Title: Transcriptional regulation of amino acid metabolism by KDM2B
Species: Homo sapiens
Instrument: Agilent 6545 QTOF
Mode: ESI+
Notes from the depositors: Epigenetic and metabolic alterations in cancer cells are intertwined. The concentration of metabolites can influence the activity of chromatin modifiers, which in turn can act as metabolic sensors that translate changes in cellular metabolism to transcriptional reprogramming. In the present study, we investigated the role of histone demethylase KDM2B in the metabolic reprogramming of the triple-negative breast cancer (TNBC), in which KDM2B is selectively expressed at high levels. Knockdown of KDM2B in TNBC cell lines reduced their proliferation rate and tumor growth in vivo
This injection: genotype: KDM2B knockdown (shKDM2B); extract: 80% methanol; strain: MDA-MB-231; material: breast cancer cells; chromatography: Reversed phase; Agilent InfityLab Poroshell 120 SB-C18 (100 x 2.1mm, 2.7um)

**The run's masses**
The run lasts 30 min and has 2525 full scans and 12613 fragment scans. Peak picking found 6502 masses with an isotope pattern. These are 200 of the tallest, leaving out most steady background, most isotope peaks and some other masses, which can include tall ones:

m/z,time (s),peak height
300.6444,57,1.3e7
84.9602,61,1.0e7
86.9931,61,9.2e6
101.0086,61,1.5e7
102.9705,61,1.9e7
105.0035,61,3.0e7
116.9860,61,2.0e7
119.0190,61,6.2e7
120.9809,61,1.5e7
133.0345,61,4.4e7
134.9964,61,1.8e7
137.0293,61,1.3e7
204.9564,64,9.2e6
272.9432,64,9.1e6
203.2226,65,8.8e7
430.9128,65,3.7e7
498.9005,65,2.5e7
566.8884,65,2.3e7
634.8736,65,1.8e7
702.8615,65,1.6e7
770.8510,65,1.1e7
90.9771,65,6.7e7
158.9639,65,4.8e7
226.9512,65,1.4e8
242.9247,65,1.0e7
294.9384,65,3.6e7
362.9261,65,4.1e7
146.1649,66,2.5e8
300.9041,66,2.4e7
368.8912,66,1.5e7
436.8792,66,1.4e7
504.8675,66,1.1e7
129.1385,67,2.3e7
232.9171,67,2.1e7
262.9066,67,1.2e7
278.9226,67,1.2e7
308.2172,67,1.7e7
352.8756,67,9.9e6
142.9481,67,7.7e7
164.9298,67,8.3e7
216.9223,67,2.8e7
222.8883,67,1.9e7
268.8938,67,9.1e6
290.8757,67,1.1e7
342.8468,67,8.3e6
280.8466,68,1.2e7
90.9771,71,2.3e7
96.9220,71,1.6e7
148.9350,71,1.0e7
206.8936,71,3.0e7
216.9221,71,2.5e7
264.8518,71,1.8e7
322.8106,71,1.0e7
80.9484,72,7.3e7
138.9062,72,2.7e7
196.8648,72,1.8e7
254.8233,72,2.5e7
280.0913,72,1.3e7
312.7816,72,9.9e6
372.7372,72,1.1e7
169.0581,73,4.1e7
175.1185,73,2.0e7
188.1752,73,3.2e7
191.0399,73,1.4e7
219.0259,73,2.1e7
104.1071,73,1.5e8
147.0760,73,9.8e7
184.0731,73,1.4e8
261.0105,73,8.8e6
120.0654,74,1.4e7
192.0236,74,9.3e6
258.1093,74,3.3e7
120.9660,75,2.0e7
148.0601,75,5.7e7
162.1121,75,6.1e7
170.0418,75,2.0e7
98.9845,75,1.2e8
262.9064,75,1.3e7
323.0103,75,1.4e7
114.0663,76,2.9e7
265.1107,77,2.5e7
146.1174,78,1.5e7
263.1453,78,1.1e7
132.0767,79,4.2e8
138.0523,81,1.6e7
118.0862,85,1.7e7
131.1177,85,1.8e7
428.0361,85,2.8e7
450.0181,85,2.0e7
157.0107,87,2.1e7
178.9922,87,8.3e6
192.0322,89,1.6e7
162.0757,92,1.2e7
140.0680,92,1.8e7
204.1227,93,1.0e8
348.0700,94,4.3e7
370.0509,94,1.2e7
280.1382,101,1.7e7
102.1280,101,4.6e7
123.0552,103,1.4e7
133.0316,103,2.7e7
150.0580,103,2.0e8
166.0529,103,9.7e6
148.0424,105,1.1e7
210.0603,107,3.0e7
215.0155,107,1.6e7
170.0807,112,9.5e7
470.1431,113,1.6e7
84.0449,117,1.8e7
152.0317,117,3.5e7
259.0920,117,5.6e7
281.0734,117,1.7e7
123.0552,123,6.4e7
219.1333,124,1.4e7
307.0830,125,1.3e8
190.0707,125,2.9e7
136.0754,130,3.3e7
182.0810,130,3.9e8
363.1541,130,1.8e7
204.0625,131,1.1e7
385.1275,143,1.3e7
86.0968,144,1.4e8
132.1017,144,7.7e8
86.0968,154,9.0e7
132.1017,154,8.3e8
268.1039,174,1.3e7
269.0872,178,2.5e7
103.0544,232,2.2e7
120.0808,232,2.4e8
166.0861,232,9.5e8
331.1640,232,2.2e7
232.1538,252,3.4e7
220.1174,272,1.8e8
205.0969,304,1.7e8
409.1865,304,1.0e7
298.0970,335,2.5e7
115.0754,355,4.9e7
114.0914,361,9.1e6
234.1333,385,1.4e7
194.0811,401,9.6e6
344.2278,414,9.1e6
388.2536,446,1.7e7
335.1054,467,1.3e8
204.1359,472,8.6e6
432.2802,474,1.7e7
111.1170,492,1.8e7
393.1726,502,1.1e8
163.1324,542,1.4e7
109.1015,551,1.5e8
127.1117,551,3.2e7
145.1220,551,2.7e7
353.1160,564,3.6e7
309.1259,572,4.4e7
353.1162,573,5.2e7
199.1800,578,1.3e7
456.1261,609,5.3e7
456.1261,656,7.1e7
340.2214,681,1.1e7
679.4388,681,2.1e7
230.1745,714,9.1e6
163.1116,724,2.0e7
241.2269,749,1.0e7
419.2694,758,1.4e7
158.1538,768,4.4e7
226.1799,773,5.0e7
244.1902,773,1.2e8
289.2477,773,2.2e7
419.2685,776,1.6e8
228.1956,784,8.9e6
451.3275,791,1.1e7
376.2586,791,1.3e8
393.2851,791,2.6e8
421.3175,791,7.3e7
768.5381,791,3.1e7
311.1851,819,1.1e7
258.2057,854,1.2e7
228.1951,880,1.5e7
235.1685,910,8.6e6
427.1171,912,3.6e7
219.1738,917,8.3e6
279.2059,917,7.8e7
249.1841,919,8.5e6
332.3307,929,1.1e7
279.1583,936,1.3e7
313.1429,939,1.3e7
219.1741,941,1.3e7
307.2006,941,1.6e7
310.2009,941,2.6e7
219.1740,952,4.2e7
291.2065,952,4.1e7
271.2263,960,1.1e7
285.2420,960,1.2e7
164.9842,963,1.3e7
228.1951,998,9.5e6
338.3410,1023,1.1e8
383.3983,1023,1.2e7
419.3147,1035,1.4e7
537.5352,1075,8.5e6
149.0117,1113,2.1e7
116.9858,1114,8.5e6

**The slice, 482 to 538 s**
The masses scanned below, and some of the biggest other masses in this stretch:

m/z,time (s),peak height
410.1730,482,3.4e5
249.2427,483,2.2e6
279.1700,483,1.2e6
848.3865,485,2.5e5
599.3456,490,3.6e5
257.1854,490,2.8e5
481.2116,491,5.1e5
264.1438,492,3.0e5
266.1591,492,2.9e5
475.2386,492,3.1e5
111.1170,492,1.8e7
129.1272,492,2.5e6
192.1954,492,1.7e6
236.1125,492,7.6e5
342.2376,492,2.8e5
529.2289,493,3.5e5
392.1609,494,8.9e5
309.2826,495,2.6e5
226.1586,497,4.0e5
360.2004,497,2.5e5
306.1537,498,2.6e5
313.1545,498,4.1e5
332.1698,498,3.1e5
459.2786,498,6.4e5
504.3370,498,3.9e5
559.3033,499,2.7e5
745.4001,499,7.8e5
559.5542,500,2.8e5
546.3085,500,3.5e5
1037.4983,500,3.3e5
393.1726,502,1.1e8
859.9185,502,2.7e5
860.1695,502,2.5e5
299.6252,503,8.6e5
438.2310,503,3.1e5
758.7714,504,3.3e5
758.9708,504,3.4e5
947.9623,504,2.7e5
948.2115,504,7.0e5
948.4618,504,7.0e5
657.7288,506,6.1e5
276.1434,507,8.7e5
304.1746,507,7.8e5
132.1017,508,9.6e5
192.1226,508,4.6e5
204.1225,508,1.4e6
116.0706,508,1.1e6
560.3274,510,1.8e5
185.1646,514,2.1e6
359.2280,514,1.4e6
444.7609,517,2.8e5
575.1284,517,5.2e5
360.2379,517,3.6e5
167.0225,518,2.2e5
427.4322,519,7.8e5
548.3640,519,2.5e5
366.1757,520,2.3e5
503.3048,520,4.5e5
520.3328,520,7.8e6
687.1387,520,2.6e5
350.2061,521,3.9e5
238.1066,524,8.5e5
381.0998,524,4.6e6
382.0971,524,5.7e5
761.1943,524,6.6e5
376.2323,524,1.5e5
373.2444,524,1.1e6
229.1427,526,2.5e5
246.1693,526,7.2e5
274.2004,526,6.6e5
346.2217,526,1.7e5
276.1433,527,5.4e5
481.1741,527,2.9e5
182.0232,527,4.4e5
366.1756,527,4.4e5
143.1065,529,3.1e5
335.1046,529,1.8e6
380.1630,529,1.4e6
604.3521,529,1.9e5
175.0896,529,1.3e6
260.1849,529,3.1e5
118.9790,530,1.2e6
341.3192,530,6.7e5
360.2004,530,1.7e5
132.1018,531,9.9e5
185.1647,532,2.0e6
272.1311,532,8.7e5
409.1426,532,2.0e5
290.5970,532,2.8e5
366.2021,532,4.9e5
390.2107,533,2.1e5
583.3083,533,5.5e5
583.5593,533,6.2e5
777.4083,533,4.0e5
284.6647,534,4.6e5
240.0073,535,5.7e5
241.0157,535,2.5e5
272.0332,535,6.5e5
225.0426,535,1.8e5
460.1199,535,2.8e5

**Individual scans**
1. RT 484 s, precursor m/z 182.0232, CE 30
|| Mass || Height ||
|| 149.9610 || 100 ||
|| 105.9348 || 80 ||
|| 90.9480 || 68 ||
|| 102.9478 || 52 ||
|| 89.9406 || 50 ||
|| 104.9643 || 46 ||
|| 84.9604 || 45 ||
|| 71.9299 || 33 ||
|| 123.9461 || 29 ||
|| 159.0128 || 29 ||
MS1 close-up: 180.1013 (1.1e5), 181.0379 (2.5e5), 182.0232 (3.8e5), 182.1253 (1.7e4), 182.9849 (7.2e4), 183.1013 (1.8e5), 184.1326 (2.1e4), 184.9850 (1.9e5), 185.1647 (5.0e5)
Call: Reads as inorganic or metal-containing ion.

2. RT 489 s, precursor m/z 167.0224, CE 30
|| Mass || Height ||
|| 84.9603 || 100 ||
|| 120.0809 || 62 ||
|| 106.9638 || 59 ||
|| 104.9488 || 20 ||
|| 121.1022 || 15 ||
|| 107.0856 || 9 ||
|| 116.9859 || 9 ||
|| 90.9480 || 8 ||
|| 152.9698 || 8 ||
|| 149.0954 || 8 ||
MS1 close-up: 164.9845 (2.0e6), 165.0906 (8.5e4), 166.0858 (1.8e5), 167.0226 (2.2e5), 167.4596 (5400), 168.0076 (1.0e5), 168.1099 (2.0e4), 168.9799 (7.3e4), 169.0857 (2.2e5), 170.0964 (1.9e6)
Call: Reads as inorganic or metal-containing ion.

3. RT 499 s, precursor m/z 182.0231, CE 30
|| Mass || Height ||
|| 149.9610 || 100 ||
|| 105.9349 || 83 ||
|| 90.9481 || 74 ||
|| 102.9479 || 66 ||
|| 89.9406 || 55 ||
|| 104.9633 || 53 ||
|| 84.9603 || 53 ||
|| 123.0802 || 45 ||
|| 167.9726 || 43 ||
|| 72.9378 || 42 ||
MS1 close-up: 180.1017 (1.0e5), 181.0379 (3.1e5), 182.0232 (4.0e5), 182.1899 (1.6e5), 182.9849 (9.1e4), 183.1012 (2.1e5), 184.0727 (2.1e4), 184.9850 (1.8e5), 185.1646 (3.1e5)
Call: Reads as inorganic or metal-containing ion.

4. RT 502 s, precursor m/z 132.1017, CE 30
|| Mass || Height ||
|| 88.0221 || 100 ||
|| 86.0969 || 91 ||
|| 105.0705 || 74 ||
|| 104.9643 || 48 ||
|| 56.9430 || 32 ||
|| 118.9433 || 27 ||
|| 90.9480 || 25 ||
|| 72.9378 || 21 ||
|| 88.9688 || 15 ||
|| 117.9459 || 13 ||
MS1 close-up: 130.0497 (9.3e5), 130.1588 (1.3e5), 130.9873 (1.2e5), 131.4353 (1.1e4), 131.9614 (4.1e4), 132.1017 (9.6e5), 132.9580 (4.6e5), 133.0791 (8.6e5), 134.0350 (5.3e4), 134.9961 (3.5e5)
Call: Ion formula C6H14NO2+; adduct and structure open. Some main peaks are unassigned, so the spectrum may be mixed.

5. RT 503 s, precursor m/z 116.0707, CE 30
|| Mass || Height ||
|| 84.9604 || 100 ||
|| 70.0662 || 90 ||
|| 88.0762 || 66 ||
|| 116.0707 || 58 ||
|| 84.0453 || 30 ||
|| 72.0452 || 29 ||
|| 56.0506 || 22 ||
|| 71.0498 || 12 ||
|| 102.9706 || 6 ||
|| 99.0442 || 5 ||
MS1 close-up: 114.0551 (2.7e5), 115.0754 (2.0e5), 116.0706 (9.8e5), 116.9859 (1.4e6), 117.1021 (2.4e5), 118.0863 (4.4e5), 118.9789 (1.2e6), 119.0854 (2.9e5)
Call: C5H10NO2+; most likely C5H9NO2 as [M+H]+. No structure assigned.
Peak assignments:
116.0707 C5H10NO2+ precursor
99.0442 C5H7O2+ (NH3 lost)
88.0762 C4H10NO+ (CO lost)
84.0453 C4H6NO+ (CH4O lost)
72.0452 C3H6NO+ (C2H4O lost)
71.0498 C4H7O+ (CH3NO lost)
70.0662 C4H8N+ (CH2O2 lost)
56.0506 C3H6N+ (C2H4O2 lost)

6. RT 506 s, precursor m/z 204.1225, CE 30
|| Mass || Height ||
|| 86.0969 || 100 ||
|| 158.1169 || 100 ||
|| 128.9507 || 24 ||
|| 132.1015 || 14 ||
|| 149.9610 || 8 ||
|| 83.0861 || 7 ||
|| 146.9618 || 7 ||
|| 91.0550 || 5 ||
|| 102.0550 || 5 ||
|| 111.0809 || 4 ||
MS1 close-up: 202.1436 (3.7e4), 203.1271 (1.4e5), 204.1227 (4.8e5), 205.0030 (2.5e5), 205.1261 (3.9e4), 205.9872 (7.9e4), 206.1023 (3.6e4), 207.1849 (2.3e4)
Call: Ion formula C9H18NO4+; adduct and structure open. This scan alone may not settle the call.

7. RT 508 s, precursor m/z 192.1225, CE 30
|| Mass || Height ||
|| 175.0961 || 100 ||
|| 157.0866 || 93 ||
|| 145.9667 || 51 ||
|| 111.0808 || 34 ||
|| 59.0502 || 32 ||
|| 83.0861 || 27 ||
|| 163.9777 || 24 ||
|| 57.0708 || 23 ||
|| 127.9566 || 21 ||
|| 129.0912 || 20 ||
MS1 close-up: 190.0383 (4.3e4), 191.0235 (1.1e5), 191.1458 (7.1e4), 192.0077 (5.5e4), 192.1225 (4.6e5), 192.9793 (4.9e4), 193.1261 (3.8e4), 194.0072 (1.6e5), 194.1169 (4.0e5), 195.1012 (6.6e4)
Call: C8H18NO4+; most likely C8H14O4 as [M+NH4]+. No structure assigned.
Peak assignments:
175.0961 C8H15O4+ (NH3 lost)
157.0866 C8H13O3+ (H2O + NH3 lost)
129.0912 C7H13O2+ (CH5NO2 lost)
111.0808 C7H11O+
83.0861 C6H11+
59.0502 C3H7O+
57.0708 C4H9+

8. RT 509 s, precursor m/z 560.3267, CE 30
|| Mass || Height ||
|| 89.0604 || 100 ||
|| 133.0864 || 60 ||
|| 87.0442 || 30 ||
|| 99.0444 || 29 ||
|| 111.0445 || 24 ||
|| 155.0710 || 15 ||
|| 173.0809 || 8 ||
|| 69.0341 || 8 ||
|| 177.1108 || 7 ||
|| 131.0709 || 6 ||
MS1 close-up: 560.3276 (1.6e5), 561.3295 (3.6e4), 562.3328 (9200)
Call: C24H50NO13+; most likely C24H46O13 as [M+NH4]+. No structure assigned.
Peak assignments:
173.0809 C8H13O4+
155.0710 C8H11O3+
133.0864 C6H13O3+
131.0709 C6H11O3+
111.0445 C6H7O2+
99.0444 C5H7O2+
89.0604 C4H9O2+
87.0442 C4H7O2+
69.0341 C4H5O+

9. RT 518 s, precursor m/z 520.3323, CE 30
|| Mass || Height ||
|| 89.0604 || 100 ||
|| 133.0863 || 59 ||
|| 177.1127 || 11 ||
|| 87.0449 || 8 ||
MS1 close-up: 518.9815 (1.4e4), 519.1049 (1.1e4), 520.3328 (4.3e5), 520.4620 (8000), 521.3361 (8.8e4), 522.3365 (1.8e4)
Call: Level 2: undecaethylene glycol | C22H46O12 | [M+NH4]+ | OCCOCCOCCOCCOCCOCCOCCOCCOCCOCCOCCO. Class: Organic oxygen compounds > Organooxygen compounds.
Peak assignments:
177.1127 C8H17O4+ (piece *CCOCCOCCOCCO)
133.0863 C6H13O3+ (piece *CCOCCOCCO)
89.0604 C4H9O2+ (piece *CCOCCO)
87.0449 C4H7O2+

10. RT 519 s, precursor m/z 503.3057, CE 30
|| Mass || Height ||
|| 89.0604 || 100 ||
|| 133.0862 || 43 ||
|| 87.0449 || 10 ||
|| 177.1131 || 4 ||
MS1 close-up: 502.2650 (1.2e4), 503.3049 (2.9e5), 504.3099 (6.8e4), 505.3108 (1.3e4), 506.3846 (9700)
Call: Appears at about the same time as scan 9, and the two masses fit one molecule, C22H46O12, as [M+NH4]+ there and [M+H]+ here. Neutral formula C22H46O12 ([M+H]+); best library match undecaethylene glycol, SMILES OCCOCCOCCOCCOCCOCCOCCOCCOCCOCCOCCO. A positional isomer or stereoisomer could give the same spectrum. Class: Organic oxygen compounds / Organooxygen compounds.
Peak assignments:
177.1131 C8H17O4+ (piece *CCOCCOCCOCCO)
133.0862 C6H13O3+ (piece *CCOCCOCCO)
89.0604 C4H9O2+ (piece *CCOCCO)
87.0449 C4H7O2+

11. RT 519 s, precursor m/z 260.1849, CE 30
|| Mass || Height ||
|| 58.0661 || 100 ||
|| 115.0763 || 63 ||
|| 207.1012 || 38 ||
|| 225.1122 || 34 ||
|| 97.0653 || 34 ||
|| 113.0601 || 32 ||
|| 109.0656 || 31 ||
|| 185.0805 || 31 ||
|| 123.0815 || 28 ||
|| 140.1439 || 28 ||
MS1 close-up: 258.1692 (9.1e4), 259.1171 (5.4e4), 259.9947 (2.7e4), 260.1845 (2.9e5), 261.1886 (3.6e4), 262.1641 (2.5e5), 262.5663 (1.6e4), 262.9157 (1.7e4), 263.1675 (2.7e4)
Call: Ion formula C13H26NO4+; adduct and structure open.
Peak assignments:
140.1439 C9H18N+
123.0815 C8H11O+
115.0763 C6H11O2+
113.0601 C6H9O2+
109.0656 C7H9O+
97.0653 C6H9O+
58.0661 C3H8N+

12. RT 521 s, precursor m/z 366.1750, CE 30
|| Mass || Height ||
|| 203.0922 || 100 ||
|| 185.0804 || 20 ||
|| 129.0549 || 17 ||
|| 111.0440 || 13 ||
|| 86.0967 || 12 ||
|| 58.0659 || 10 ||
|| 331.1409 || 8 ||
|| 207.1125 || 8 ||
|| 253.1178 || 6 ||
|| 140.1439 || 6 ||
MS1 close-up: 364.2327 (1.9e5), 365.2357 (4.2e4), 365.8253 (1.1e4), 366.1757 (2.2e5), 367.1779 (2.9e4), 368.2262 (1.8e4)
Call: C15H28NO9+; most likely C15H24O9 as [M+NH4]+. No structure assigned.
Candidates for C15H24O9 [M+NH4]+, with the chance of each:
O=C(O)CCCCC(=O)OCC(CO)OC(=O)CCCCC(=O)O (0.30)
O=C(O)CCCCC(=O)OCC(O)COC(=O)CCCCC(=O)O (in silico) (0.10)
something else (0.60)
Peak assignments:
331.1409 C15H23O8+ (H2O + NH3 lost)
203.0922 C9H15O5+
185.0804 C9H13O4+
129.0549 C6H9O3+
111.0440 C6H7O2+

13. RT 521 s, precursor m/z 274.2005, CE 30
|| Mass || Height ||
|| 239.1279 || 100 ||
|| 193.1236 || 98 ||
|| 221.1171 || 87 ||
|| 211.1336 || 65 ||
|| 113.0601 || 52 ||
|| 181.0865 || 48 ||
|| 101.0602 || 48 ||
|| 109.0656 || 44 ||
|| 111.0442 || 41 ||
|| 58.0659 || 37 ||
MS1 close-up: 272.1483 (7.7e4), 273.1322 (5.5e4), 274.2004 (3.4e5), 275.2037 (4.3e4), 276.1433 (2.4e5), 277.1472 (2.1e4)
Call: Ion formula probably C14H28NO4+. This scan alone may not settle the call.
Peak assignments:
211.1336 C12H19O3+
193.1236 C12H17O2+
113.0601 C6H9O2+
111.0442 C6H7O2+
109.0656 C7H9O+
101.0602 C5H9O2+

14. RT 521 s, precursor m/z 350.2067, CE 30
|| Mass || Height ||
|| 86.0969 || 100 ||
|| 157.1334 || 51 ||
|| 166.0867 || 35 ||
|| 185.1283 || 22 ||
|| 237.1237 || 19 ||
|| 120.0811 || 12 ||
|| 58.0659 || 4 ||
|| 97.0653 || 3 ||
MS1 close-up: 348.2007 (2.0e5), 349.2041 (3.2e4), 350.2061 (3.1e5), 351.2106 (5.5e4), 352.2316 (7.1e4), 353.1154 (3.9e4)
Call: [M+H]+ of C18H27N3O4; probably Ile-Ala-Phe, CCC(C)C(N)C(=O)NC(C)C(=O)NC(Cc1ccccc1)C(=O)O or a near isomer. Class: Polypeptides.
Peak assignments:
237.1237 C12H17N2O3+
185.1283 C9H17N2O2+
166.0867 C9H12NO2+
157.1334 C8H17N2O+
120.0811 C8H10N+
86.0969 C5H12N+

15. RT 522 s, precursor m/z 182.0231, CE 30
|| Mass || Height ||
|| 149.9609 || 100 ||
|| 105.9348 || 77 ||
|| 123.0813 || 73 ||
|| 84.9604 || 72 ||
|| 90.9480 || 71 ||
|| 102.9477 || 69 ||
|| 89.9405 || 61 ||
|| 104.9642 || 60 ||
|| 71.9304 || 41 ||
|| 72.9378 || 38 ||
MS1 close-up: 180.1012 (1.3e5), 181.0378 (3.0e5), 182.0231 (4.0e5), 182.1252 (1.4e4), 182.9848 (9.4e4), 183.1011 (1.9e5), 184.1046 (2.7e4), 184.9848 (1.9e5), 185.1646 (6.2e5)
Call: Reads as inorganic or metal-containing ion.

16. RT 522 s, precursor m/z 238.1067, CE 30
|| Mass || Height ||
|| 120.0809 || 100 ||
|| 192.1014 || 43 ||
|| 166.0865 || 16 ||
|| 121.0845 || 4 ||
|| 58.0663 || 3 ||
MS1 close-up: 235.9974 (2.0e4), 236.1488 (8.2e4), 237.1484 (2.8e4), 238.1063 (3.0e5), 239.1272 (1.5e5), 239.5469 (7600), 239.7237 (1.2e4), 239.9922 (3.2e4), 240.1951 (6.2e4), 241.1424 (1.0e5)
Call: C12H16NO4+; most likely C12H15NO4 as [M+H]+. No structure assigned. Class: Carboxylic acids and derivatives.
Peak assignments:
166.0865 C9H12NO2+ (C3H4O2 lost)
120.0809 C8H10N+

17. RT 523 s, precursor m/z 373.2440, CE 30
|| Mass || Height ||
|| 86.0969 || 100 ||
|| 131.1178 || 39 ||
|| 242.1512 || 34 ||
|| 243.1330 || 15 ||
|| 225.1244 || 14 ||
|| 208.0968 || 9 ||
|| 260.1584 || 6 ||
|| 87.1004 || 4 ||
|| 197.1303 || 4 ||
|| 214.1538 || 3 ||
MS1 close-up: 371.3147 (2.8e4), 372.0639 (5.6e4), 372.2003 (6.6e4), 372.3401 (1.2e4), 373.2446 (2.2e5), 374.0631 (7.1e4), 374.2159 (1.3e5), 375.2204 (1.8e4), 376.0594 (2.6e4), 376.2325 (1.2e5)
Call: [M+H]+ of C17H32N4O5; a weak lead is Gln-Leu-Ile, CCC(C)C(NC(=O)C(CC(C)C)NC(=O)C(N)CCC(N)=O)C(=O)O or something close to it.
Peak assignments:
242.1512 C11H20N3O3+
225.1244 C11H17N2O3+
131.1178 C6H15N2O+
86.0969 C5H12N+

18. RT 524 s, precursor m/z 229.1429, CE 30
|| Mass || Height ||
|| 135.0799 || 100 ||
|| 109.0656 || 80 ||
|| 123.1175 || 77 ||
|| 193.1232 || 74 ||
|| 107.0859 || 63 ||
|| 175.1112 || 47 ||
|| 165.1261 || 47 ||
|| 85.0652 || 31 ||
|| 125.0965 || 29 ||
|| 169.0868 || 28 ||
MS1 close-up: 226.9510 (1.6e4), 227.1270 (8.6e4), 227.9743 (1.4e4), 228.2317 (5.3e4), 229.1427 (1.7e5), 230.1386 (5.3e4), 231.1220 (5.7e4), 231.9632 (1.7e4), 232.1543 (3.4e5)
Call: C12H21O4+; most likely C12H20O4 as [M+H]+. No structure assigned.
Peak assignments:
193.1232 C12H17O2+ (2 H2O lost)
169.0868 C9H13O3+ (C3H8O lost)
135.0799 C9H11O+
125.0965 C8H13O+
123.1175 C9H15+
109.0656 C7H9O+
107.0859 C8H11+
85.0652 C5H9O+

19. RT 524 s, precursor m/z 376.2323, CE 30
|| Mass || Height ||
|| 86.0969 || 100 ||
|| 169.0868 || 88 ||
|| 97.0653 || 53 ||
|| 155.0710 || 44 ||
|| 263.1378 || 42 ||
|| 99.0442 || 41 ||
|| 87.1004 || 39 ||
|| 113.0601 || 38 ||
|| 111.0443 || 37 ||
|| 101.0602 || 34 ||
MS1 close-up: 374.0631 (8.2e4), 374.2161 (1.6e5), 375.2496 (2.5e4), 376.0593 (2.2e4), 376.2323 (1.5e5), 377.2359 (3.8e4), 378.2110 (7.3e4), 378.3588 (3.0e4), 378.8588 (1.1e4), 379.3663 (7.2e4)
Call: Ion formula probably C18H34NO7+. This spectrum alone may not be enough to confirm it.
Peak assignments:
169.0868 C9H13O3+
155.0710 C8H11O3+
113.0601 C6H9O2+
111.0443 C6H7O2+
101.0602 C5H9O2+
99.0442 C5H7O2+
97.0653 C6H9O+

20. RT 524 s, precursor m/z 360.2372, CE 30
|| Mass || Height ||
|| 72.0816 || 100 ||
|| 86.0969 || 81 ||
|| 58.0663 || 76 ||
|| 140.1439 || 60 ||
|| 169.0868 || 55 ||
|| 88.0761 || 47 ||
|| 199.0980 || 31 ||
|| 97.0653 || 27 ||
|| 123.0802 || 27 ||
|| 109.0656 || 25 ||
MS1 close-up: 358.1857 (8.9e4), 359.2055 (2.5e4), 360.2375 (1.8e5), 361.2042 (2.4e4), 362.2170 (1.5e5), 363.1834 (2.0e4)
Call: Ion formula probably C18H34NO6+.
Candidates for C18H33NO6 [M+H]+, with the chance of each:
CN(C)CCCOC1(C)C(C2COC(C)(C)O2)OC2OC(C)(C)OC21 (0.13)
CCN(CC)CCOC1C(C2COC(C)(C)O2)OC2OC(C)(C)OC21 (0.09)
something else (0.78)
Peak assignments:
199.0980 C10H15O4+
169.0868 C9H13O3+
140.1439 C9H18N+
123.0802 C8H11O+
109.0656 C7H9O+
97.0653 C6H9O+
88.0761 C4H10NO+
86.0969 C5H12N+
72.0816 C4H10N+
58.0663 C3H8N+

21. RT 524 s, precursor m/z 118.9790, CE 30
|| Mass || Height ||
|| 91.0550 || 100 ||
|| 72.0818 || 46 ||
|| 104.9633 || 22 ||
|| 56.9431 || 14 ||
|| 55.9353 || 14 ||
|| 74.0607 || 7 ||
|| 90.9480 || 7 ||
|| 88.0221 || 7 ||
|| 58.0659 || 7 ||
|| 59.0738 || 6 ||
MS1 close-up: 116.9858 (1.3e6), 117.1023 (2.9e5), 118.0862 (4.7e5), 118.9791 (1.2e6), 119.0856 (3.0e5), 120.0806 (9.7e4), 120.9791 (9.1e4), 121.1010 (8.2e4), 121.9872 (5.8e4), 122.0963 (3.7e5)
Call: Reads as inorganic or metal-containing ion. This scan alone may not settle the call.

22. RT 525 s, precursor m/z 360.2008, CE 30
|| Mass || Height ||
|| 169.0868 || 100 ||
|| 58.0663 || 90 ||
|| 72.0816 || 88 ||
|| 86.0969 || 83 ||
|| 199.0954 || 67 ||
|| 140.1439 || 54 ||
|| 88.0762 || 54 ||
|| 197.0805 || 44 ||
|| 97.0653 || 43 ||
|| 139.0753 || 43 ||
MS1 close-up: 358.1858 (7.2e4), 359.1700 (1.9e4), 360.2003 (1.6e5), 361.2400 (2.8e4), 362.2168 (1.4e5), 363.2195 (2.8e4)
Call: Ion formula probably C17H30NO7+. This scan alone may not settle the call.
Peak assignments:
197.0805 C10H13O4+
169.0868 C9H13O3+
140.1439 C9H18N+
139.0753 C8H11O2+
97.0653 C6H9O+
88.0762 C4H10NO+
86.0969 C5H12N+
72.0816 C4H10N+
58.0663 C3H8N+

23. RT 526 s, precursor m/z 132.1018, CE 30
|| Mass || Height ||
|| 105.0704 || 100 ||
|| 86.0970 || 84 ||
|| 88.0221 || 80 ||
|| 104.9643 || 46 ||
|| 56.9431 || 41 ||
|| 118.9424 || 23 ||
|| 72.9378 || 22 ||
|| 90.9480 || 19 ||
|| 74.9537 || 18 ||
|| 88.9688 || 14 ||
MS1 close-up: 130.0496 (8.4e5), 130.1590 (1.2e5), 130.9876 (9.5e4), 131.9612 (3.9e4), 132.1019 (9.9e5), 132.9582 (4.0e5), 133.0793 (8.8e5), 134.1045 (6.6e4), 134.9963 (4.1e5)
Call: Ion formula C6H14NO2+; adduct and structure open. Some main peaks are unassigned, so the spectrum may be mixed.

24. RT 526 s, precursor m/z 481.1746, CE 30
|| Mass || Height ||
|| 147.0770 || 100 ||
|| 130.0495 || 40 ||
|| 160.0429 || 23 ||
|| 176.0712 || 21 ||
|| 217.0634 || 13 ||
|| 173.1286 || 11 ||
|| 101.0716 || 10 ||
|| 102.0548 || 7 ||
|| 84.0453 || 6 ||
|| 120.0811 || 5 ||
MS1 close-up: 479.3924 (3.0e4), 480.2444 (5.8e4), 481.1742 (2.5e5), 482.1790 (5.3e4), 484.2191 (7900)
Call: C21H29N4O7S+; most likely C21H28N4O7S as [M+H]+. No structure assigned. Class: Carboxylic acids and derivatives.
Candidates for C21H28N4O7S [M+H]+, with the chance of each:
CC1(C)SC(C(NC(=O)Cc2ccccc2)C(=O)NC(CCC(N)=O)C(=O)O)NC1C(=O)O (in silico) (0.19)
something else (0.81)
Peak assignments:
176.0712 C10H10NO2+
173.1286 C8H17N2O2+
160.0429 C6H10NO2S+
147.0770 C5H11N2O3+
130.0495 C5H8NO3+
120.0811 C8H10N+
102.0548 C4H8NO2+
101.0716 C4H9N2O+
84.0453 C4H6NO+

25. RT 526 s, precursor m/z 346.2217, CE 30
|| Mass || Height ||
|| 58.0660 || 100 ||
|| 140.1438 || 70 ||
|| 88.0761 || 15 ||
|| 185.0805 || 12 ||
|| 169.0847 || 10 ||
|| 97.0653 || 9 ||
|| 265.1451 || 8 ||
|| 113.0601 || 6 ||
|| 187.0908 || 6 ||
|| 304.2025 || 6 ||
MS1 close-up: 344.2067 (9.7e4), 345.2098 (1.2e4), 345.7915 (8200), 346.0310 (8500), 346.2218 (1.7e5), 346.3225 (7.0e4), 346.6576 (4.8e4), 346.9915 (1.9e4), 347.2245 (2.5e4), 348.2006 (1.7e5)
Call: Ion formula probably C17H32NO6+.
Peak assignments:
265.1451 C15H21O4+
185.0805 C9H13O4+
113.0601 C6H9O2+
97.0653 C6H9O+

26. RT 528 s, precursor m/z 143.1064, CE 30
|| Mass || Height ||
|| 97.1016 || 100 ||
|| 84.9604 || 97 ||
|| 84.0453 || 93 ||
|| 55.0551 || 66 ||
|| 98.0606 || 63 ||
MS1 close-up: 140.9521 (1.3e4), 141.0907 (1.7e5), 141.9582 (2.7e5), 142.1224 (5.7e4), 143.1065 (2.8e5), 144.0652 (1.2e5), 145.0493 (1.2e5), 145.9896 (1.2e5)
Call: C8H15O2+; most likely C8H14O2 as [M+H]+. No structure assigned.

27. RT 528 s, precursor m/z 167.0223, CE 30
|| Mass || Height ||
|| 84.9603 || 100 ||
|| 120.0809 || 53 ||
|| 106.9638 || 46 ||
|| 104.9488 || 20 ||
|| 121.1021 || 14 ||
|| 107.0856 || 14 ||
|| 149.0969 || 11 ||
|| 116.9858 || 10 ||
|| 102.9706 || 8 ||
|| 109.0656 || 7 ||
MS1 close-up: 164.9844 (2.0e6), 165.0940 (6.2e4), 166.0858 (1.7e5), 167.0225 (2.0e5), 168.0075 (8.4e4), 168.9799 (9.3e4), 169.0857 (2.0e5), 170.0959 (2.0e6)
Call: Reads as inorganic or metal-containing ion.

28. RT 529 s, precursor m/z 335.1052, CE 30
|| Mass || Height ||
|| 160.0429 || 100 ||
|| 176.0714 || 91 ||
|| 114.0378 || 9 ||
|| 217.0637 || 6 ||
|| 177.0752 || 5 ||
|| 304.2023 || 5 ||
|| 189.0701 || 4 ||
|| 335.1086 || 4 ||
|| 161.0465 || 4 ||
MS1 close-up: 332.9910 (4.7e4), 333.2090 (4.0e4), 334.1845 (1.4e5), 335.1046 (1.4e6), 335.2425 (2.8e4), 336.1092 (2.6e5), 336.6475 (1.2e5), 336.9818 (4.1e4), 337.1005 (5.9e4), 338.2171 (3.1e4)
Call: Putatively Penicillin G (C16H18N2O4S, [M+H]+): CC1(C)SC2C(NC(=O)Cc3ccccc3)C(=O)N2C1C(=O)O. Compound class: Organic acids and derivatives / Carboxylic acids and derivatives.
Peak assignments:
335.1086 C16H19N2O4S+ precursor
176.0714 C10H10NO2+
160.0429 C6H10NO2S+
114.0378 C5H8NS+

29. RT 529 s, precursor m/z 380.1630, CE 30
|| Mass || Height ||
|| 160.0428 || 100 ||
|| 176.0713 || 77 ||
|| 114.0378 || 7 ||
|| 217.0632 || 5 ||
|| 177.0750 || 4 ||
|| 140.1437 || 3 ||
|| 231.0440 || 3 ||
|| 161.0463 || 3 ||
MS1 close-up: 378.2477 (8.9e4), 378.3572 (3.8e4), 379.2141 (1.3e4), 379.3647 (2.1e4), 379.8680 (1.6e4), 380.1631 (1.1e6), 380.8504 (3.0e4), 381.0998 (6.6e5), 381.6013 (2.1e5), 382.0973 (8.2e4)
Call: Formula candidates: C18H26N3O4S+ 0.80. If right, neutral C18H25N3O4S, [M+H]+. Under C18H26N3O4S+: peaks explained: 176.0713 C10H10NO2+, 160.0428 C6H10NO2S+, 114.0378 C5H8NS+.

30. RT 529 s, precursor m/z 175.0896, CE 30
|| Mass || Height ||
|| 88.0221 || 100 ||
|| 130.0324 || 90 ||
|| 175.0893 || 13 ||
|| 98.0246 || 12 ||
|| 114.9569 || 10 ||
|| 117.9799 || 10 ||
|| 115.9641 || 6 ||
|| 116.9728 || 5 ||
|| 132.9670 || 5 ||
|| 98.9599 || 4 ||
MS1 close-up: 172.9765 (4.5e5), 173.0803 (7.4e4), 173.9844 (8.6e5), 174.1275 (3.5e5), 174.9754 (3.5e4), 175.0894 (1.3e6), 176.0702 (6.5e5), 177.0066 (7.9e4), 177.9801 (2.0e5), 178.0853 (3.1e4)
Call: C7H15N2OS+; most likely C7H14N2OS as [M+H]+. No structure assigned.
Candidates for C7H14N2OS [M+H]+, with the chance of each:
N,N-dimethylmorpholine-4-carbothioamide, CN(C)C(=S)N1CCOCC1 (0.37)
something else (0.63)
Peak assignments:
175.0893 C7H15N2OS+ precursor
130.0324 C5H8NOS+ (C2H7N lost)
88.0221 C3H6NS+ (C4H9NO lost)

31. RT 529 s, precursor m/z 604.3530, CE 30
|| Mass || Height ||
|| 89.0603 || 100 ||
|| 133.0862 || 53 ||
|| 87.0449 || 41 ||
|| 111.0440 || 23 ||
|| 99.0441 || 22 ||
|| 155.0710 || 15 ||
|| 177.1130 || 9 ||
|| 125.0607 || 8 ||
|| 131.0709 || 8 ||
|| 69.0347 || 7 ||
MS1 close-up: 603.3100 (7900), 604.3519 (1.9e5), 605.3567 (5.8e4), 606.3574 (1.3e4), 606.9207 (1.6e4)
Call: C26H54NO14+; most likely C26H50O14 as [M+NH4]+. No structure assigned.
Peak assignments:
177.1130 C8H17O4+
155.0710 C8H11O3+
133.0862 C6H13O3+
131.0709 C6H11O3+
125.0607 C7H9O2+
111.0440 C6H7O2+
99.0441 C5H7O2+
89.0603 C4H9O2+
87.0449 C4H7O2+
69.0347 C4H5O+

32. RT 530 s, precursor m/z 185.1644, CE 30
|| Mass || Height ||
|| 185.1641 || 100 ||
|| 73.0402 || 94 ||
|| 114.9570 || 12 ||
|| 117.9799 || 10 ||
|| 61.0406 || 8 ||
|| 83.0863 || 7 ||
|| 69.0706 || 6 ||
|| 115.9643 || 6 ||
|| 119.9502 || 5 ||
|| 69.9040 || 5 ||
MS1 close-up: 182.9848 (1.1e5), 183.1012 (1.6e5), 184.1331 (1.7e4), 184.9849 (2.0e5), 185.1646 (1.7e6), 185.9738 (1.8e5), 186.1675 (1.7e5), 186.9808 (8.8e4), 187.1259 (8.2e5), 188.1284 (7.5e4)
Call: Ion formula probably C10H21N2O+.
Peak assignments:
185.1641 C10H21N2O+ precursor
83.0863 C6H11+
73.0402 C2H5N2O+
69.0706 C5H9+

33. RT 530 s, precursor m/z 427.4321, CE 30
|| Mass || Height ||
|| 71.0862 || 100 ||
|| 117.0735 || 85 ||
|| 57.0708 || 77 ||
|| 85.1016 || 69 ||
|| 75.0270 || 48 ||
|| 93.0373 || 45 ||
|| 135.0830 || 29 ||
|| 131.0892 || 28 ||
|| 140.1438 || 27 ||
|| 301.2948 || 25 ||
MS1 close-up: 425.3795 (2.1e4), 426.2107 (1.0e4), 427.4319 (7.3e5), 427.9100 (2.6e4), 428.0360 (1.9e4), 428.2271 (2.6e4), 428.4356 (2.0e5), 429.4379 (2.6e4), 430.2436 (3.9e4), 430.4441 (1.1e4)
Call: Fragments with one fitting formula: 140.1438 C9H18N+, 85.1016 C6H13+, 71.0862 C5H11+.

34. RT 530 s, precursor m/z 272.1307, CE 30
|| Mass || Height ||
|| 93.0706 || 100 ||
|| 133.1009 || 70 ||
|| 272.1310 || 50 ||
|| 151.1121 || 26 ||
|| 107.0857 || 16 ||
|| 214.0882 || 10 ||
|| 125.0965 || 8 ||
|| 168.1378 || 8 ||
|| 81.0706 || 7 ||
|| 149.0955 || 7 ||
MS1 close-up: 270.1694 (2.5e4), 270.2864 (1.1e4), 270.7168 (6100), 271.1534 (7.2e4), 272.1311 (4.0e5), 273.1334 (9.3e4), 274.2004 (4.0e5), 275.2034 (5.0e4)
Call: Ion formula probably C13H22NO3S+.
Peak assignments:
272.1310 C13H22NO3S+ precursor
168.1378 C10H18NO+
151.1121 C10H15O+
133.1009 C10H13+
125.0965 C8H13O+
107.0857 C8H11+
93.0706 C7H9+
81.0706 C6H9+

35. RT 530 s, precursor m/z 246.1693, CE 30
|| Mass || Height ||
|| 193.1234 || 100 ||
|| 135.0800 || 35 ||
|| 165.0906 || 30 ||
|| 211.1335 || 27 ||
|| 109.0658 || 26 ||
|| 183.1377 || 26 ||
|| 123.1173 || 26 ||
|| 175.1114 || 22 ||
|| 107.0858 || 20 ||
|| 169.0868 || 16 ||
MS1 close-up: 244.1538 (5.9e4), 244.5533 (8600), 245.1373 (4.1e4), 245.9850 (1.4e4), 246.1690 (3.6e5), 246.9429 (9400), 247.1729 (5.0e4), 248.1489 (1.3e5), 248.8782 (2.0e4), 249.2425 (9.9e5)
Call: C12H24NO4+; most likely C12H20O4 as [M+NH4]+. No structure assigned.
Peak assignments:
211.1335 C12H19O3+ (H2O + NH3 lost)
193.1234 C12H17O2+ (2 H2O + NH3 lost)
183.1377 C11H19O2+ (CH5NO2 lost)
175.1114 C12H15O+
169.0868 C9H13O3+
165.0906 C10H13O2+
135.0800 C9H11O+
123.1173 C9H15+
109.0658 C7H9O+
107.0858 C8H11+

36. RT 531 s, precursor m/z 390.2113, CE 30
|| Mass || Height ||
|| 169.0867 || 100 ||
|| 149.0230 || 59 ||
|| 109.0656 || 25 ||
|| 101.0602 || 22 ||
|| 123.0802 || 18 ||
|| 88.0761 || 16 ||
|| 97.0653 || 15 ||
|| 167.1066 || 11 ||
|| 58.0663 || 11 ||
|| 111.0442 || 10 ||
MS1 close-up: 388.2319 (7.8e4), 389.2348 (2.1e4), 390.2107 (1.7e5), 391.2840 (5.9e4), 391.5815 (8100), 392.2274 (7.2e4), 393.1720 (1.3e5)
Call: Ion formula C18H32NO8+; adduct and structure open.
Peak assignments:
169.0867 C9H13O3+
167.1066 C10H15O2+
149.0230 C8H5O3+
123.0802 C8H11O+
111.0442 C6H7O2+
109.0656 C7H9O+
101.0602 C5H9O2+
97.0653 C6H9O+

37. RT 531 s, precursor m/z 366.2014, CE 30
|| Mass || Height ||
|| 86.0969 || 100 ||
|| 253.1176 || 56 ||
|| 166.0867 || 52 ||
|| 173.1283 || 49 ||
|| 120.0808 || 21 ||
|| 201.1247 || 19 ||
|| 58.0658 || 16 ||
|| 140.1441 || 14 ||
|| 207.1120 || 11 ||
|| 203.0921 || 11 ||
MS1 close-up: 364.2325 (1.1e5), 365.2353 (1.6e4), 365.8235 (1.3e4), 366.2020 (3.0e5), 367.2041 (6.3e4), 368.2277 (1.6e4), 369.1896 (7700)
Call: C18H28N3O5+; most likely C18H27N3O5 as [M+H]+. No structure assigned. Class: Polypeptides.
Candidates for C18H27N3O5 [M+H]+, with the chance of each:
Ile-Ser-Phe, CCC(C)C(N)C(=O)NC(CO)C(=O)NC(Cc1ccccc1)C(=O)O (0.50)
Leu-Ser-Phe, CC(C)CC(N)C(=O)NC(CO)C(=O)NC(Cc1ccccc1)C(=O)O (0.12)
something else (0.38)
Peak assignments:
203.0921 C9H15O5+
201.1247 C9H17N2O3+
173.1283 C8H17N2O2+
166.0867 C9H12NO2+
140.1441 C9H18N+
120.0808 C8H10N+
86.0969 C5H12N+
58.0658 C3H8N+

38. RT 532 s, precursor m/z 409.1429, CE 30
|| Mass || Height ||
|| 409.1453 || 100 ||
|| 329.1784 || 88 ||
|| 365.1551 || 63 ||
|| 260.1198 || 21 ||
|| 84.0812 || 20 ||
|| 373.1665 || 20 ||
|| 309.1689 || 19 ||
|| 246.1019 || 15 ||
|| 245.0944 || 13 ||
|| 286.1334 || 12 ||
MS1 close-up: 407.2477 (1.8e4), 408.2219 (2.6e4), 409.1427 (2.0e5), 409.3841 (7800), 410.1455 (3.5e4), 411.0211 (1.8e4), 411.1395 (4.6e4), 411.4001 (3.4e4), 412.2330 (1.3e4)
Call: Losses from the precursor: CO2 to 365.1551. Fragments with one fitting formula: 84.0812 C5H10N+. Possible markers: 84.0812 (lysine or pipecolate immonium).

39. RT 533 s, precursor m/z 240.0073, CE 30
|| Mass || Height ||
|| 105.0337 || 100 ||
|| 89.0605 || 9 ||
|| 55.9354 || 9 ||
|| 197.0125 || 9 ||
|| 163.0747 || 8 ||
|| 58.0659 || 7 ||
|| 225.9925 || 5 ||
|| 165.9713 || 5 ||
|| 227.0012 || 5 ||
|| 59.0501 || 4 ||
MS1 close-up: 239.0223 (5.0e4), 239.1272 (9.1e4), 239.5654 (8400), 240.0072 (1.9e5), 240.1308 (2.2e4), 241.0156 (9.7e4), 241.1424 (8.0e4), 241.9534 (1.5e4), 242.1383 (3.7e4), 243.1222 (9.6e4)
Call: Formula candidates: C8H6N3O4S+ 0.14.

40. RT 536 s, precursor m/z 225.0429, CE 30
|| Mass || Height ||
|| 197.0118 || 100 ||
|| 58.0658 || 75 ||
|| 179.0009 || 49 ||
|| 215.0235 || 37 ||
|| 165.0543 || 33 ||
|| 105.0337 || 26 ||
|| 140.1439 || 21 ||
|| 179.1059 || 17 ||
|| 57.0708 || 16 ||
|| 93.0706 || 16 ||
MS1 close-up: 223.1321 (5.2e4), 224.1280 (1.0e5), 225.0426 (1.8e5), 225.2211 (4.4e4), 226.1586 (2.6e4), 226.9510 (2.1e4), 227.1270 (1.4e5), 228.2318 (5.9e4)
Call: Losses from the precursor: C2H4 to 197.0118, C2H6O to 179.0009. Fragments with one fitting formula: 93.0706 C7H9+.

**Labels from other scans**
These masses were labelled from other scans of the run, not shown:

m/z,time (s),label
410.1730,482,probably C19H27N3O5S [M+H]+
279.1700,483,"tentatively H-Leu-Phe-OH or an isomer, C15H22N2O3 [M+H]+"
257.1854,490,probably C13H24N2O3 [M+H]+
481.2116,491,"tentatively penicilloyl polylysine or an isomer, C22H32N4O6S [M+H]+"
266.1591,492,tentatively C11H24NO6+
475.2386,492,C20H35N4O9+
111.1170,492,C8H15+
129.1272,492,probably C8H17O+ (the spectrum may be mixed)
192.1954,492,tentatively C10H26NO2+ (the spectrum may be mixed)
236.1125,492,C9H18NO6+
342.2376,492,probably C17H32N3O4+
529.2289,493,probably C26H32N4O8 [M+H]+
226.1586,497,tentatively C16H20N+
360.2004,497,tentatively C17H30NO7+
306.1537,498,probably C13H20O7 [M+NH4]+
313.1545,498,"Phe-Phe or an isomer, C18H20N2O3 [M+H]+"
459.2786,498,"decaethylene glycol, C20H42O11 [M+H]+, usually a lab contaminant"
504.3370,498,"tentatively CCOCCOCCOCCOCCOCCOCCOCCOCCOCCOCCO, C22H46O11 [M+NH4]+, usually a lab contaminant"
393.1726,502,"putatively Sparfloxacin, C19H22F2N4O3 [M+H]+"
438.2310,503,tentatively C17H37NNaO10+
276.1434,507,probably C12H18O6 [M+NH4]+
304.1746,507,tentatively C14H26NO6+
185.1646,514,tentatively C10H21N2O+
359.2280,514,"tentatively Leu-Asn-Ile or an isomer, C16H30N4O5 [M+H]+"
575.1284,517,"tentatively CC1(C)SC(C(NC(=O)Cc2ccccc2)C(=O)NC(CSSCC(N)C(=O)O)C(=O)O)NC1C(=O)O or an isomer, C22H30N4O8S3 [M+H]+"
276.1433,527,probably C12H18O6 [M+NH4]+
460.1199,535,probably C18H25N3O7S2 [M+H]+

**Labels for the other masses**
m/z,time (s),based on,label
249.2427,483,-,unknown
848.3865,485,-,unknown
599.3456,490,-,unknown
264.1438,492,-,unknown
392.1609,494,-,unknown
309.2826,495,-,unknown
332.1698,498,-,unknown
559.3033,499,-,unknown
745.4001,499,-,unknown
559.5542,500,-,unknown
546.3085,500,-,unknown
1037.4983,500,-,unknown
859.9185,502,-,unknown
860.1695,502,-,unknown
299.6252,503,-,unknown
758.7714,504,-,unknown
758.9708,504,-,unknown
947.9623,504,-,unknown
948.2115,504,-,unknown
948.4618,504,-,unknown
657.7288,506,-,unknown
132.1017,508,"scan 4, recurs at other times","probably C6H14NO2+ (the spectrum may be mixed) (perhaps background, or a peak's tail)"
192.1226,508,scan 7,probably C8H14O4 [M+NH4]+
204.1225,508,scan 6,probably C9H18NO4+
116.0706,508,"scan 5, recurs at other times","probably C5H9NO2 [M+H]+ (perhaps background, or a peak's tail)"
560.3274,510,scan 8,probably C24H46O13 [M+NH4]+
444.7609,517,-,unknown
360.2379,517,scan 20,tentatively C18H34NO6+
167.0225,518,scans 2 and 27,probably an inorganic or metal-containing ion
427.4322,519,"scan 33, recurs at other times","unknown (perhaps background, or a peak's tail)"
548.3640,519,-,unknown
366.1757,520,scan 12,probably C15H24O9 [M+NH4]+
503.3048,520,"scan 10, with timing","probably [M+H]+ of the molecule that gives 520.3328 (putatively undecaethylene glycol), usually a lab contaminant"
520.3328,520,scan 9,"putatively undecaethylene glycol, C22H46O12 [M+NH4]+, usually a lab contaminant"
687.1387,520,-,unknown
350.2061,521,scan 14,"likely Ile-Ala-Phe or an isomer, C18H27N3O4 [M+H]+"
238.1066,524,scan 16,probably C12H15NO4 [M+H]+
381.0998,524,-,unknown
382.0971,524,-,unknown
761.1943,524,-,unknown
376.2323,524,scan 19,tentatively C18H34NO7+
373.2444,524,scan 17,"tentatively Gln-Leu-Ile or an isomer, C17H32N4O5 [M+H]+"
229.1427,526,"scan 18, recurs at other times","probably C12H20O4 [M+H]+ (perhaps background, or a peak's tail)"
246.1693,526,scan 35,probably C12H20O4 [M+NH4]+
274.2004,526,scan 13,tentatively C14H28NO4+
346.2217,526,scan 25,tentatively C17H32NO6+
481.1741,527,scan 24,probably C21H28N4O7S [M+H]+
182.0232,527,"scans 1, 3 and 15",probably an inorganic or metal-containing ion
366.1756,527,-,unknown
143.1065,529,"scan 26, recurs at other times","probably C8H14O2 [M+H]+ (perhaps background, or a peak's tail)"
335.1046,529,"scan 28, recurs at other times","putatively Penicillin G, C16H18N2O4S [M+H]+ (perhaps background, or a peak's tail)"
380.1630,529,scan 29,unknown
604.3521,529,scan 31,probably C26H50O14 [M+NH4]+
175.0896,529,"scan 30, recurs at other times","probably C7H14N2OS [M+H]+ (perhaps background, or a peak's tail)"
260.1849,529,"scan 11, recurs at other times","C13H26NO4+ (perhaps background, or a peak's tail)"
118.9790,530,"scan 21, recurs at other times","probably an inorganic or metal-containing ion (perhaps background, or a peak's tail)"
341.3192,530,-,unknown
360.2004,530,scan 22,tentatively C17H30NO7+
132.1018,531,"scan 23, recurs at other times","probably C6H14NO2+ (the spectrum may be mixed) (perhaps background, or a peak's tail)"
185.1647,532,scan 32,tentatively C10H21N2O+
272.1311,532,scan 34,tentatively C13H22NO3S+
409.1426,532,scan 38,unknown
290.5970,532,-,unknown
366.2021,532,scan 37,probably C18H27N3O5 [M+H]+
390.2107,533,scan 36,C18H32NO8+
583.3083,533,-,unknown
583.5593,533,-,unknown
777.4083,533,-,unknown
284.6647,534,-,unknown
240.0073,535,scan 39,unknown
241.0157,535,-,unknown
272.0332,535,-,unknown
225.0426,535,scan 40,unknown

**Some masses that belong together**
- At 520 s, 2 masses probably come from one molecule, putatively undecaethylene glycol (C22H46O12), usually a lab contaminant: 520.3328 [M+NH4]+ and 503.3048 [M+H]+.